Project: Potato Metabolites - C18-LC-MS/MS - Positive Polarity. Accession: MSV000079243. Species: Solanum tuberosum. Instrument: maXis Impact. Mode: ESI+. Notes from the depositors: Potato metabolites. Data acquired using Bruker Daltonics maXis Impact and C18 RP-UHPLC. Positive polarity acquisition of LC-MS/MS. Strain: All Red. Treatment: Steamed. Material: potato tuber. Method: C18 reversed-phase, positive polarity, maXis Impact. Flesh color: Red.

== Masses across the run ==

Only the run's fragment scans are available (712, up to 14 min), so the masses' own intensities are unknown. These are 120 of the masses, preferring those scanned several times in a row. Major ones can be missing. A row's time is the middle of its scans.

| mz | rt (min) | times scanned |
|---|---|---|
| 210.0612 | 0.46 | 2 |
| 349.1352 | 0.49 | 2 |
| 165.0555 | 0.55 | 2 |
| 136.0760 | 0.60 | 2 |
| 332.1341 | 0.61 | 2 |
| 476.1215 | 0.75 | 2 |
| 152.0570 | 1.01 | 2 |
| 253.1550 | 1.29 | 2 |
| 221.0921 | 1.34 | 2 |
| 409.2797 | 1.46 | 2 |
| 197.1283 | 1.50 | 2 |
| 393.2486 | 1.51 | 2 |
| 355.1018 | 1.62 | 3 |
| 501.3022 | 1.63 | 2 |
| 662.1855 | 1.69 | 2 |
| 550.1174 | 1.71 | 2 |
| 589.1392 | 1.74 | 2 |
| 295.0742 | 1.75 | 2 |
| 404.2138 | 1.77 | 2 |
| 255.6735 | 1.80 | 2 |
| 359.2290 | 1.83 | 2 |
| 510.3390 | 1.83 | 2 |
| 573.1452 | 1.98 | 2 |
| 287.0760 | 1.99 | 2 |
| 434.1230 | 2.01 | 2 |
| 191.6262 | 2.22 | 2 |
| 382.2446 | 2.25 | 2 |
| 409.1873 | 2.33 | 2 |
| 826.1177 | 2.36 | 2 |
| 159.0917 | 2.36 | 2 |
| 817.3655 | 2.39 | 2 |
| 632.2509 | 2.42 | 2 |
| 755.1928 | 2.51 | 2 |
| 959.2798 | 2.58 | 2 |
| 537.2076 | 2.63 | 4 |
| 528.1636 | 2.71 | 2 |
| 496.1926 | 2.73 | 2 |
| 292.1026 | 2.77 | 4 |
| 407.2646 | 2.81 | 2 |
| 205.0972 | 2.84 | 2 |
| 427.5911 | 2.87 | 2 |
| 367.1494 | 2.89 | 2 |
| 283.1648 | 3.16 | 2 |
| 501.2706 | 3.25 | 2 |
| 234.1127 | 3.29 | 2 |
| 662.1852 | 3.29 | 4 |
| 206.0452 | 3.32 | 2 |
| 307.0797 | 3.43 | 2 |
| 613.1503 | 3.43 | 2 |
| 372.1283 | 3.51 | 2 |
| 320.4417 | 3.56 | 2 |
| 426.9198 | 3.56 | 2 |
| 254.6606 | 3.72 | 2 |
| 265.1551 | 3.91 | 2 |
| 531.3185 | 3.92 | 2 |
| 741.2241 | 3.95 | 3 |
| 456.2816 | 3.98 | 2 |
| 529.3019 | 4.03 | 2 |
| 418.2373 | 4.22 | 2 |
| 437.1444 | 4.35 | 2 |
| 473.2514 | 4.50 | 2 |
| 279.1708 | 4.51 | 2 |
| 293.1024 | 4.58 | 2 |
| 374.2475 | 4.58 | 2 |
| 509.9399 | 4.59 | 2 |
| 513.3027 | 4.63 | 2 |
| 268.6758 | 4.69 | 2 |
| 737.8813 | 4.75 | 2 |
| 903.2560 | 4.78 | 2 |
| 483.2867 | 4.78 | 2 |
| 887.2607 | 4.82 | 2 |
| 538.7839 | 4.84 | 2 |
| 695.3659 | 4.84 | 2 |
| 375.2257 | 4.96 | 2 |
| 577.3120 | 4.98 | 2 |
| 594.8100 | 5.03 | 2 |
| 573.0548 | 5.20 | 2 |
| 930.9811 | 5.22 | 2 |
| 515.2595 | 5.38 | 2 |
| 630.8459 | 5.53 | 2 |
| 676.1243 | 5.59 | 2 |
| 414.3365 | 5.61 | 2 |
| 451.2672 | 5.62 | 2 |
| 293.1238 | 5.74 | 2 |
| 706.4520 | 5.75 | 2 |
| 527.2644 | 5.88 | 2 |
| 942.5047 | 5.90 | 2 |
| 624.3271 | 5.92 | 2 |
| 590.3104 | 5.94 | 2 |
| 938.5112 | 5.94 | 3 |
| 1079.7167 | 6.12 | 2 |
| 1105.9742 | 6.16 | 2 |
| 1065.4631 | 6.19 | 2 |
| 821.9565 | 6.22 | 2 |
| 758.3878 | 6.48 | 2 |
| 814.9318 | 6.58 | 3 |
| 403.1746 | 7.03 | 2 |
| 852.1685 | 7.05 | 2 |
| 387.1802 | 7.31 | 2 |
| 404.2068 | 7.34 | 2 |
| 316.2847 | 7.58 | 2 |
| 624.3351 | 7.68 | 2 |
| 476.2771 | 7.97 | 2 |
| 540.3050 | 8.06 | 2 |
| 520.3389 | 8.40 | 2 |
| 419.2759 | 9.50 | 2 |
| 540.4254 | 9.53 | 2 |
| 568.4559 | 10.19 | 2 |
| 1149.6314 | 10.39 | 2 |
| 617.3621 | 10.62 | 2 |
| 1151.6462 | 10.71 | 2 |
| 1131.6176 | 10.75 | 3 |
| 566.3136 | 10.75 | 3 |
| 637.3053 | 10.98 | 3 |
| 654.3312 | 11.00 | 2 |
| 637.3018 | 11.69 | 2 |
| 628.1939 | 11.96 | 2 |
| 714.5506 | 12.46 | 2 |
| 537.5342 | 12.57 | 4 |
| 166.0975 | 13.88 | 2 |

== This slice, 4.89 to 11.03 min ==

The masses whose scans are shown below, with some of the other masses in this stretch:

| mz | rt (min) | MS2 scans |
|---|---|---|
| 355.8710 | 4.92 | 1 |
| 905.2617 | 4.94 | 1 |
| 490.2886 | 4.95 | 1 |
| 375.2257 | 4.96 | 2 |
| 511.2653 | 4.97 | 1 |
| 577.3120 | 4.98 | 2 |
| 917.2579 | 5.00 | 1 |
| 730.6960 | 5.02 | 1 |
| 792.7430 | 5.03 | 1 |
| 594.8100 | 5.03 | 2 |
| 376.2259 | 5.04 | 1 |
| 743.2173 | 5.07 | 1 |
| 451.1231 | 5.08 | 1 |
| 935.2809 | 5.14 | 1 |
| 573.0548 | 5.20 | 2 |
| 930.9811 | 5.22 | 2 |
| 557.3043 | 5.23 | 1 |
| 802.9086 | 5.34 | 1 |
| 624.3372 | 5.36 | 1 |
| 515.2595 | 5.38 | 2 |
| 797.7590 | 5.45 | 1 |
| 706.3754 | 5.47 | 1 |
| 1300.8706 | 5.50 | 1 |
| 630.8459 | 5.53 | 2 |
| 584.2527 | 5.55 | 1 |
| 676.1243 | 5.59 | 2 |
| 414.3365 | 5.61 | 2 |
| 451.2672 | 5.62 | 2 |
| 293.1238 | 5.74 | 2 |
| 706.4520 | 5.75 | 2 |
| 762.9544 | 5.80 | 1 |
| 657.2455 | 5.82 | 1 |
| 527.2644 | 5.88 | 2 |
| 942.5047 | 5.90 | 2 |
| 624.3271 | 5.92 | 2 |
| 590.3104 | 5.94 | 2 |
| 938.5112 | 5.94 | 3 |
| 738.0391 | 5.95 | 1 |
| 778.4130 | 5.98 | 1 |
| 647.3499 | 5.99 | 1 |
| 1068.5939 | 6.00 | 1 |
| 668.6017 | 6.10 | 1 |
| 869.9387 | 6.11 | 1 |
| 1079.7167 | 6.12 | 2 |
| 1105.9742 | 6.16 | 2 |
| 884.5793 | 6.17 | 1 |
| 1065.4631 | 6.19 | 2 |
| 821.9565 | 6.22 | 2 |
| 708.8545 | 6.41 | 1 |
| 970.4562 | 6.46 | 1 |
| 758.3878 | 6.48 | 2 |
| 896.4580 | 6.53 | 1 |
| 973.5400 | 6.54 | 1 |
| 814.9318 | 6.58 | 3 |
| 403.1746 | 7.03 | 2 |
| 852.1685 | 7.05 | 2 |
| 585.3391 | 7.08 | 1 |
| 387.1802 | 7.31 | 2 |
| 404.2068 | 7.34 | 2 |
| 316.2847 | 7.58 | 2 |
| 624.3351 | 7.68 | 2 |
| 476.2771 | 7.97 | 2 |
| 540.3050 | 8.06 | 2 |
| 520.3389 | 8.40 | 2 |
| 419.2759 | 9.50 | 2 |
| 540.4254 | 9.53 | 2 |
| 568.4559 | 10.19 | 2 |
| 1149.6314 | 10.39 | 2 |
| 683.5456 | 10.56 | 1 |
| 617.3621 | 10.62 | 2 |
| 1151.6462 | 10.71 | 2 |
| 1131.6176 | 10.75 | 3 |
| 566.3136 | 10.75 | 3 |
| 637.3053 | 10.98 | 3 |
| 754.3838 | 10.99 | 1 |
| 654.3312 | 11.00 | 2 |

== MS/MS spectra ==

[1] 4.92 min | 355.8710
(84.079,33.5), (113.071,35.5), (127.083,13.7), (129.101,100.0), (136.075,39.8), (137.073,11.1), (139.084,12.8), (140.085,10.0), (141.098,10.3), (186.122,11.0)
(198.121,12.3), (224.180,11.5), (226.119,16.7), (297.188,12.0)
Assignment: Fragments with one fitting formula: 113.071 C5H9N2O+.

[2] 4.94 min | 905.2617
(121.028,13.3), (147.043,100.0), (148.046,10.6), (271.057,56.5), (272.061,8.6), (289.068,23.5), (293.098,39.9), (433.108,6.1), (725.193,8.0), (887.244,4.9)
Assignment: Tentative composition C42H47O22+. The selected precursor is its M+2 isotope peak.

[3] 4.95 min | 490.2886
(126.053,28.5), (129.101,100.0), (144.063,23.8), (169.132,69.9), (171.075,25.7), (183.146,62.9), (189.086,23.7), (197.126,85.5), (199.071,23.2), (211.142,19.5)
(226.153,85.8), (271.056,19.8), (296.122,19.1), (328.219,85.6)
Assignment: Not annotated.

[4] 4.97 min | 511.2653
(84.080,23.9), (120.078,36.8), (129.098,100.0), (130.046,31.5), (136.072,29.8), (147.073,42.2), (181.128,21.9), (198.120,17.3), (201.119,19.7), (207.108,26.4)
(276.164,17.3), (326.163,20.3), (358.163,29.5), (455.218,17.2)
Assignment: Fragments with one fitting formula: 84.080 C5H10N+.

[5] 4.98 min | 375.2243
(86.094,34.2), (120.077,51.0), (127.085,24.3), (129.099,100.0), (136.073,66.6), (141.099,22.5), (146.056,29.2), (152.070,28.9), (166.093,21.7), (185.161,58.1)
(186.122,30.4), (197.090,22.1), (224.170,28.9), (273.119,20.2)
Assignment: No confident match or formula.

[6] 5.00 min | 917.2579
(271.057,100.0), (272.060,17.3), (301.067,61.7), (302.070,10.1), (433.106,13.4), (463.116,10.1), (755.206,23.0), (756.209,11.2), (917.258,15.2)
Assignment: Tentative composition C39H49O25+.

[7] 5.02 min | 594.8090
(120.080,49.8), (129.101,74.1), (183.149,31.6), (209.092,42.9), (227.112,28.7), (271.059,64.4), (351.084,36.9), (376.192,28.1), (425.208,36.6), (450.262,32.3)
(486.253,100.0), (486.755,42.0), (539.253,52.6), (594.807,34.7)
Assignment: No annotation.

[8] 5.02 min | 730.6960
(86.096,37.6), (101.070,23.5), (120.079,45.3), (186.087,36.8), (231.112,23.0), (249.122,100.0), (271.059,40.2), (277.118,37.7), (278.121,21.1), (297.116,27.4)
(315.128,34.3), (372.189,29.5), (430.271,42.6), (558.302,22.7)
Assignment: Fragments with one fitting formula: 101.070 C4H9N2O+, 86.096 C5H12N+.

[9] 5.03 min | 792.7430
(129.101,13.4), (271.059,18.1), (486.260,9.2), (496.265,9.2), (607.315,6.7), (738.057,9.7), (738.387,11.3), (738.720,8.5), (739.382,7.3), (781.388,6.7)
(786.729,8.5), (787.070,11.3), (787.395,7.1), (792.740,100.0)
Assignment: Tentative composition C50H98NO5+.

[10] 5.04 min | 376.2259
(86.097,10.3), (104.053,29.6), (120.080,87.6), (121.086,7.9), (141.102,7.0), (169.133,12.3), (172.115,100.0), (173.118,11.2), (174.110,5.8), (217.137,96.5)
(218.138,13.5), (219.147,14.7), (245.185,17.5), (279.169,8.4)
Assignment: Tentative composition C17H34N3O4S+.
Structure candidates for C17H33N3O4S [M+H]+, most likely first:
Met-Leu-Leu, CSCCC(N)C(=O)NC(CC(C)C)C(=O)NC(CC(C)C)C(=O)O, p=0.08
Met-Ile-Leu, CCC(C)C(NC(=O)C(N)CCSC)C(=O)NC(CC(C)C)C(=O)O, p=0.06
something else, p=0.86
Fragment ions:
279.169 C15H23N2O3+
245.185 C12H25N2O3+ (loss of C5H9NOS)
217.137 C10H21N2OS+ (loss of C7H13NO3)
172.115 C9H18NS+
169.133 C9H17N2O+
141.102 C7H13N2O+
104.053 C4H10NS+
86.097 C5H12N+

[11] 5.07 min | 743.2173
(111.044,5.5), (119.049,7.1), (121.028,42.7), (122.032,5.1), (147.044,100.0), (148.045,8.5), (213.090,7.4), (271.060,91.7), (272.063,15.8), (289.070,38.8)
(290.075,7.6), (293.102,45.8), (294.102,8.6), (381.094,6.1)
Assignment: Ion C36H39O17+, likely [M+H]+ of C36H38O17; structure open.
Fragment ions:
293.102 C15H17O6+
289.070 C15H13O6+
271.060 C15H11O5+
213.090 C14H13O2+
147.044 C9H7O2+
121.028 C7H5O2+
119.049 C8H7O+
111.044 C6H7O2+

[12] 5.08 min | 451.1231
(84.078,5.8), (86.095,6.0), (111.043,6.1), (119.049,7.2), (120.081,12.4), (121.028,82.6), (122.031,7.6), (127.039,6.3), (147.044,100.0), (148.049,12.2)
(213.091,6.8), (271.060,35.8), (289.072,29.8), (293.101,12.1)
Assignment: Neutral losses: C6H10O5 to 289.072, C6H12O6 to 271.060.

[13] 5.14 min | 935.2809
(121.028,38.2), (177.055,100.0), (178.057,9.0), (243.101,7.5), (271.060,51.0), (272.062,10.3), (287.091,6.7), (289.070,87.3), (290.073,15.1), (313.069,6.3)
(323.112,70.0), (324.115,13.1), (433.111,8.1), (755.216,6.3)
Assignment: Ion C43H51O23+, likely [M+H]+ of C43H50O23; structure open.
Structure candidates for C43H50O23 [M+H]+, most likely first:
COc1cc(C=CC(=O)OC2C(C)OC(OCC3OC(OC4=C(c5ccc(O)c(O)c5)OC5=CC(O)C=C(OC6OC(CO)C(O)C(O)C6O)C5=C4)C(O)C(O)C3O)C(O)C2O)ccc1O (in silico), p=0.16
something else, p=0.84
Fragment ions:
755.216 C37H39O17+ (loss of C6H12O6)
433.111 C21H21O10+
323.112 C16H19O7+
313.069 C17H13O6+
289.070 C15H13O6+
287.091 C16H15O5+
271.060 C15H11O5+
243.101 C15H15O3+
177.055 C10H9O3+
121.028 C7H5O2+

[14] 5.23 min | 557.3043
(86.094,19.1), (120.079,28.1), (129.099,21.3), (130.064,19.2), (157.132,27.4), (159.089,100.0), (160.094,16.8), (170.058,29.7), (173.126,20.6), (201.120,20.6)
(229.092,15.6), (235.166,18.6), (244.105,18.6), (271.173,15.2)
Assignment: Unassigned.

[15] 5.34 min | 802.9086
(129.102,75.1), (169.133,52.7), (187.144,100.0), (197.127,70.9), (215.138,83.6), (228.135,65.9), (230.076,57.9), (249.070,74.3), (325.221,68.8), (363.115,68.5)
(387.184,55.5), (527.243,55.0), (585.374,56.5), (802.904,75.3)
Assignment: No confident match or formula.

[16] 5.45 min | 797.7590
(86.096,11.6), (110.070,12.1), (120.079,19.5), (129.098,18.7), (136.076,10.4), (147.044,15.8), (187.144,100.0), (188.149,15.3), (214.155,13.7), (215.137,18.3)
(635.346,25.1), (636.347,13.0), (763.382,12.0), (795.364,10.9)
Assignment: Fragments with one fitting formula: 136.076 C8H10NO+, 86.096 C5H12N+.

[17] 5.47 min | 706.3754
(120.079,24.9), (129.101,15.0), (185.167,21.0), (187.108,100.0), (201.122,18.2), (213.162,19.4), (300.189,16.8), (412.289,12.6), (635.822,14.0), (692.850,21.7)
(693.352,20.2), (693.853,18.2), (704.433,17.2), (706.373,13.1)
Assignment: Ion C42H49FN5O4+; neutral C42H48FN5O4, RDBE 21; structure open.
Fragment ions:
706.373 C42H49FN5O4+ precursor
300.189 C14H26N3O4+
187.108 C8H15N2O3+

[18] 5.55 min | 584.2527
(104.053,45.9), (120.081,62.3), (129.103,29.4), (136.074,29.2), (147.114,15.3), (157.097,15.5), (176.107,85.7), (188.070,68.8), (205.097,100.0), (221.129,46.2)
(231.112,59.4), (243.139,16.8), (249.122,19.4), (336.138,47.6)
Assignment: Ion C29H38N5O6S+, likely [M+H]+ of C29H37N5O6S; structure open. Class: Polypeptides.
Structure candidates for C29H37N5O6S [M+H]+, most likely first:
CSCCC(NC(=O)C(NC(=O)C(N)Cc1ccccc1)C(C)O)C(=O)NC(Cc1c[nH]c2ccccc12)C(=O)O (in silico), p=0.20
something else, p=0.80
Fragment ions:
336.138 C16H22N3O3S+
249.122 C13H17N2O3+
243.139 C16H19O2+
231.112 C13H15N2O2+
221.129 C12H17N2O2+
205.097 C11H13N2O2+
188.070 C11H10NO2+
176.107 C11H14NO+
157.097 C7H13N2O2+
147.114 C6H15N2O2+
104.053 C4H10NS+

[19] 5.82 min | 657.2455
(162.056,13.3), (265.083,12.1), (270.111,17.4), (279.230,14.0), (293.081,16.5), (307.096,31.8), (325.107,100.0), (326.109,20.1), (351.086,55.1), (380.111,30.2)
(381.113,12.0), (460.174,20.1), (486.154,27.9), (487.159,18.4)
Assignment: Ion C36H37N2O10+, likely [M+H]+ of C36H36N2O10; structure open.
Structure candidates for C36H36N2O10 [M+H]+, most likely first:
COc1cc(C2Oc3c(OC)cc(C=CC(=O)NCC(O)c4ccc(O)cc4)cc3C2C(=O)NCC(O)c2ccc(O)cc2)ccc1O (in silico), p=0.20
something else, p=0.80
Fragment ions:
487.159 C25H27O10+ (loss of C11H10N2)
486.154 C28H24NO7+ (loss of C8H13NO3)
460.174 C27H26NO6+ (loss of C9H11NO4)
380.111 C21H18NO6+
351.086 C20H15O6+
325.107 C19H17O5+
307.096 C19H15O4+
293.081 C18H13O4+
270.111 C16H16NO3+
265.083 C12H13N2O5+
162.056 C9H8NO2+

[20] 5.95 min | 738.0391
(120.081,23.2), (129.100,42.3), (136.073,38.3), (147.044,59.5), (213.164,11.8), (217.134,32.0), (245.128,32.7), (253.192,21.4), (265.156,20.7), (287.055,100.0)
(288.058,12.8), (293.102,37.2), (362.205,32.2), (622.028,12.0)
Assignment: Unknown.

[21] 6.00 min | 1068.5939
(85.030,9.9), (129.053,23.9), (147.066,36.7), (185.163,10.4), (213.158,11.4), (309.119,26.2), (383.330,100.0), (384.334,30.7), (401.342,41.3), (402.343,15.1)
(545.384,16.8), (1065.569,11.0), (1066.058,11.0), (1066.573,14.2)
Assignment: Ion C51H90NO22+, likely [M+NH4]+ of C51H86O22; structure open.
Fragment ions:
401.342 C27H45O2+
383.330 C27H43O+
309.119 C12H21O9+
147.066 C6H11O4+

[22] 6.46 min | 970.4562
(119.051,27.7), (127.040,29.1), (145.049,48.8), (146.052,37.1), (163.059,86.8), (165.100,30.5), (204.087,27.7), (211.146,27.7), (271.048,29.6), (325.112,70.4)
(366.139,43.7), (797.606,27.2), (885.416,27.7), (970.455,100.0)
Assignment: Tentative composition C44H73O23+. The selected precursor is its M+1 isotope peak.

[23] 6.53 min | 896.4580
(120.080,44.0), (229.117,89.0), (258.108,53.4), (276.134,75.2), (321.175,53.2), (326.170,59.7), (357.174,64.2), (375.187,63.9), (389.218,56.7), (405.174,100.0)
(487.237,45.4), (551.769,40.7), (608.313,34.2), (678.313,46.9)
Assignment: Unassigned.

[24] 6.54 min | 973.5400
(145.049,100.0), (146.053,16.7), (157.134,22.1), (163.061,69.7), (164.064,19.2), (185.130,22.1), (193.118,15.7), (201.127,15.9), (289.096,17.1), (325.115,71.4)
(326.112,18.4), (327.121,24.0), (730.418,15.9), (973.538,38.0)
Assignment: Fragments with one fitting formula: 157.134 C8H17N2O+.

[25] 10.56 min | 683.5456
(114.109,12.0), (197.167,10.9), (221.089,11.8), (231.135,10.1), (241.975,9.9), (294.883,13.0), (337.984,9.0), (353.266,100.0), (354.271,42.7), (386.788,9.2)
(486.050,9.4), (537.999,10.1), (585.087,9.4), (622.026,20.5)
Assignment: Tentative composition C38H76NaO8+. A better scan would help confirm this.

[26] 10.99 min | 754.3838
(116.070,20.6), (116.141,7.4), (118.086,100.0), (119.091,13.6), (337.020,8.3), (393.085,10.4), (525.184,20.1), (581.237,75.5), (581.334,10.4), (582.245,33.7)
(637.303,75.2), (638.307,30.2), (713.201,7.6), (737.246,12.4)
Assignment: Ion C40H49FN9O5+; neutral C40H48FN9O5, RDBE 21; structure open.
Fragment ions:
118.086 C5H12NO2+
116.070 C5H10NO2+

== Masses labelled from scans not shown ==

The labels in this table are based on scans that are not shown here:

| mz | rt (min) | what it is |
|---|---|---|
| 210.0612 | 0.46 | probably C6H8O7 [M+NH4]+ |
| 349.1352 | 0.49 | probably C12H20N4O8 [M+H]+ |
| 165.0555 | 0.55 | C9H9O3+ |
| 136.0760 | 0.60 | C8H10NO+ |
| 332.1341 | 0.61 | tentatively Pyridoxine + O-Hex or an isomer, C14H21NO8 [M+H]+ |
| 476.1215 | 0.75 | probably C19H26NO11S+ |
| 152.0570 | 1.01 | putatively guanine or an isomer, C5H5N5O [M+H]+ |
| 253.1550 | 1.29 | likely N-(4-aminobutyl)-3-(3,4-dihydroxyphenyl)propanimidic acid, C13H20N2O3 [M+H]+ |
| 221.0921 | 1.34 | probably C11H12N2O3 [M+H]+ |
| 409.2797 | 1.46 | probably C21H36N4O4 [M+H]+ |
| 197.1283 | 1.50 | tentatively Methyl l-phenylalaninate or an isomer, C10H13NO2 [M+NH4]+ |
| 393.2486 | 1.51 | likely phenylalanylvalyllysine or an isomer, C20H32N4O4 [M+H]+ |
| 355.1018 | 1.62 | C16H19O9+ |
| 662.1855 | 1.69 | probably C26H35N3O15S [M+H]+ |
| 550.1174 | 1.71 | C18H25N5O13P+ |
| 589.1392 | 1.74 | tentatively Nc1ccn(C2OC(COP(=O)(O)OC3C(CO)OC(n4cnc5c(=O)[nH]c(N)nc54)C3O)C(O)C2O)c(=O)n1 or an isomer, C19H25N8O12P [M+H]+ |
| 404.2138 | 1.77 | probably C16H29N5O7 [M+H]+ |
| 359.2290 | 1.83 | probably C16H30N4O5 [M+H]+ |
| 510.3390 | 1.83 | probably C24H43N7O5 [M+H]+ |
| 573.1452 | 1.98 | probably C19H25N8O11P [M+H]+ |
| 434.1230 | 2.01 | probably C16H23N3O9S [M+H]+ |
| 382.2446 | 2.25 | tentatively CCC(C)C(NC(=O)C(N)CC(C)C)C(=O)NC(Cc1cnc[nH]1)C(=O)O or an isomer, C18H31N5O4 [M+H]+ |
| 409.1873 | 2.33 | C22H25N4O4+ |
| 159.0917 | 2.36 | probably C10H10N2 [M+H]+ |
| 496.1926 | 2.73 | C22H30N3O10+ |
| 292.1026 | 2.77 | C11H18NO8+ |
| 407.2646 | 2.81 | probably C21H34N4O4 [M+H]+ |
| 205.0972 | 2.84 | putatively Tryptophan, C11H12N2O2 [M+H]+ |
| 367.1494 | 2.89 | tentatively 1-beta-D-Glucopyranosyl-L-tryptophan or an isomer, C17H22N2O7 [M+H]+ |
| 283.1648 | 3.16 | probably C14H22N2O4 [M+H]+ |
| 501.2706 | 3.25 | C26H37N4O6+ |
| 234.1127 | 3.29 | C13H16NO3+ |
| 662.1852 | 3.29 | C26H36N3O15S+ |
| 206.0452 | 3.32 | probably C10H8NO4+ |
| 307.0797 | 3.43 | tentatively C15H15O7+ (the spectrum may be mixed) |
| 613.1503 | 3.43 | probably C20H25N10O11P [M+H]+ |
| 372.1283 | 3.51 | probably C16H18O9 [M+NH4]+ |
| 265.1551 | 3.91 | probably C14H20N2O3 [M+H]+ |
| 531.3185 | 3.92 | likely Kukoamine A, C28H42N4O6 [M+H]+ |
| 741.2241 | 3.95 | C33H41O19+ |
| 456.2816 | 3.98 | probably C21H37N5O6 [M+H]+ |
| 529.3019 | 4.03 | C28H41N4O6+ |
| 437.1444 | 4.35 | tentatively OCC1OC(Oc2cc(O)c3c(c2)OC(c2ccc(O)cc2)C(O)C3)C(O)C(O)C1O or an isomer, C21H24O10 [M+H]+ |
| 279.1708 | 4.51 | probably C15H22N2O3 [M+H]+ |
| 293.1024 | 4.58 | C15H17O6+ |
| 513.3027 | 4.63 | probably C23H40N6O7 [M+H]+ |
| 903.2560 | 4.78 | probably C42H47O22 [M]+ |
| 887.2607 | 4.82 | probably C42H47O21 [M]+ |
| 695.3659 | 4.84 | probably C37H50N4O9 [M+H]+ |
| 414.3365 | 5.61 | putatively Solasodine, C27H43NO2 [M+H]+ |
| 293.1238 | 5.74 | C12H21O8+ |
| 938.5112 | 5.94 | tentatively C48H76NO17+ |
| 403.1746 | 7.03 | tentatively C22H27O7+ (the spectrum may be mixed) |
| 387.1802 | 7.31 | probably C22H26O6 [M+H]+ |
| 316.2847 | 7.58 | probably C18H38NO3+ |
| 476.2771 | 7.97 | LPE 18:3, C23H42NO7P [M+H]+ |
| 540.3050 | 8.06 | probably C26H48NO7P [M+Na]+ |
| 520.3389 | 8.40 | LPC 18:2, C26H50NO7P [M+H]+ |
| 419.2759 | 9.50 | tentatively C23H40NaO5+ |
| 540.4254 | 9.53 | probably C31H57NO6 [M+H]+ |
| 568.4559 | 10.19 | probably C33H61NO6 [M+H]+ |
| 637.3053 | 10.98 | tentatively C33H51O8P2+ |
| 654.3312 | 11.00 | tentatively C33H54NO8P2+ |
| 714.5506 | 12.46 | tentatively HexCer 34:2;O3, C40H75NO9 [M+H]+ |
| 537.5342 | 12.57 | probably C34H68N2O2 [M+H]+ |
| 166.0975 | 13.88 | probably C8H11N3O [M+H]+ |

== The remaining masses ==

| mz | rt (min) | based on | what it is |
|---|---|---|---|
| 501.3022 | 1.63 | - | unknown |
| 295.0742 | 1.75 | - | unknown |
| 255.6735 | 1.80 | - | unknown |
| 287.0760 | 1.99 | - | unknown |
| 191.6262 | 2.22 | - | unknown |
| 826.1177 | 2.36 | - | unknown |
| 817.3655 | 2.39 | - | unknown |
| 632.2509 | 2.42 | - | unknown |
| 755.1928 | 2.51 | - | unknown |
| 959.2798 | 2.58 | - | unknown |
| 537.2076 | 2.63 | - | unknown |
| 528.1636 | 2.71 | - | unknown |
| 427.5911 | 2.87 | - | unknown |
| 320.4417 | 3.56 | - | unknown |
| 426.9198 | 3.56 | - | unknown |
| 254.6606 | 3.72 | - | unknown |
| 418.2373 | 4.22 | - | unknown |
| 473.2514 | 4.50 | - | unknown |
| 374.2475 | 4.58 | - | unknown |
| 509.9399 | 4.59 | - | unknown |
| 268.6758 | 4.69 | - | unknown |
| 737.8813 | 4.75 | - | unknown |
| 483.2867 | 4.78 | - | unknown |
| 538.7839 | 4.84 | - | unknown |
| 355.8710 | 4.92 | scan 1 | unknown |
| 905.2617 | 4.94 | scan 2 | perhaps an isotope peak of C42H47O22+ |
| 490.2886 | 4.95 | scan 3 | unknown |
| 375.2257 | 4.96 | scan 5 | unknown |
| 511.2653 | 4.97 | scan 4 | unknown |
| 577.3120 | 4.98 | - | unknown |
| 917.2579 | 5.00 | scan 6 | tentatively C39H49O25+ |
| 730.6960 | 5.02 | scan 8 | unknown |
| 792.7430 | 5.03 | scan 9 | tentatively C50H98NO5+ |
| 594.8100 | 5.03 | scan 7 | unknown |
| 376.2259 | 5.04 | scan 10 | tentatively C17H34N3O4S+ |
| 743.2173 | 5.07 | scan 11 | probably C36H38O17 [M+H]+ |
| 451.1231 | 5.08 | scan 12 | unknown |
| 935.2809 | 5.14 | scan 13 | probably C43H50O23 [M+H]+ |
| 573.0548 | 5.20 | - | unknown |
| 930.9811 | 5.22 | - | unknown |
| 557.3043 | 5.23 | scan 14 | unknown |
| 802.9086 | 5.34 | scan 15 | unknown |
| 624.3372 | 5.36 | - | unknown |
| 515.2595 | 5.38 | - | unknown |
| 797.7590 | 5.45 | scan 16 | unknown |
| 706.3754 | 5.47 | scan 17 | C42H49FN5O4+ |
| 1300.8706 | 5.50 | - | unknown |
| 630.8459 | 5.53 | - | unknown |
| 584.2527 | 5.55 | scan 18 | probably C29H37N5O6S [M+H]+ |
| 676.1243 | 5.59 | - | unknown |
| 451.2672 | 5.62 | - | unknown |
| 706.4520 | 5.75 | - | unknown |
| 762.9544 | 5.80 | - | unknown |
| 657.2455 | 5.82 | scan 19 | probably C36H36N2O10 [M+H]+ |
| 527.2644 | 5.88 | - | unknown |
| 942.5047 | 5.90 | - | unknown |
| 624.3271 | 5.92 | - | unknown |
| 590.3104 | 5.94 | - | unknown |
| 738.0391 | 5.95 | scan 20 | unknown |
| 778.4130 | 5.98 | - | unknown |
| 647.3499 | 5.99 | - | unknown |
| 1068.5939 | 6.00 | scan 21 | probably C51H86O22 [M+NH4]+ |
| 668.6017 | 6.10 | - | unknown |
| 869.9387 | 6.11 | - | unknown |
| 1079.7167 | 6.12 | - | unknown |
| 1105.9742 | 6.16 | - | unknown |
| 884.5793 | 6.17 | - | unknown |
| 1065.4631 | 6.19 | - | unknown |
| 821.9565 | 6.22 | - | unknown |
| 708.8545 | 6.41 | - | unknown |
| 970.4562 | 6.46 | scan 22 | perhaps an isotope peak of C44H73O23+ |
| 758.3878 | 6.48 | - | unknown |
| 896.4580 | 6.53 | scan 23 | unknown |
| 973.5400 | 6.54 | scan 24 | unknown |
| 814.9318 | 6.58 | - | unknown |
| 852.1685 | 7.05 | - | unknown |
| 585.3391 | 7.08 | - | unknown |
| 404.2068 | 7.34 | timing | probably [M+NH4]+ of the molecule that gives 387.1802 (C22H26O6) |
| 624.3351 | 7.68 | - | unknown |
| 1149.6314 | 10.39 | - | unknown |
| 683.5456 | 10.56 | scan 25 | tentatively C38H76NaO8+ |
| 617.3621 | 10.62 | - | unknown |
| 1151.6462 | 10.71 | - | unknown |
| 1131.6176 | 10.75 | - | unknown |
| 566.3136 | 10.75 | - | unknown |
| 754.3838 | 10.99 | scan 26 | C40H49FN9O5+ |
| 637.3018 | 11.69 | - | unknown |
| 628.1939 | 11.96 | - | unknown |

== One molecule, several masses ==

- At 7.31 min, 2 masses probably come from one molecule, C22H26O6: 387.1802 [M+H]+ and 404.2068 [M+NH4]+.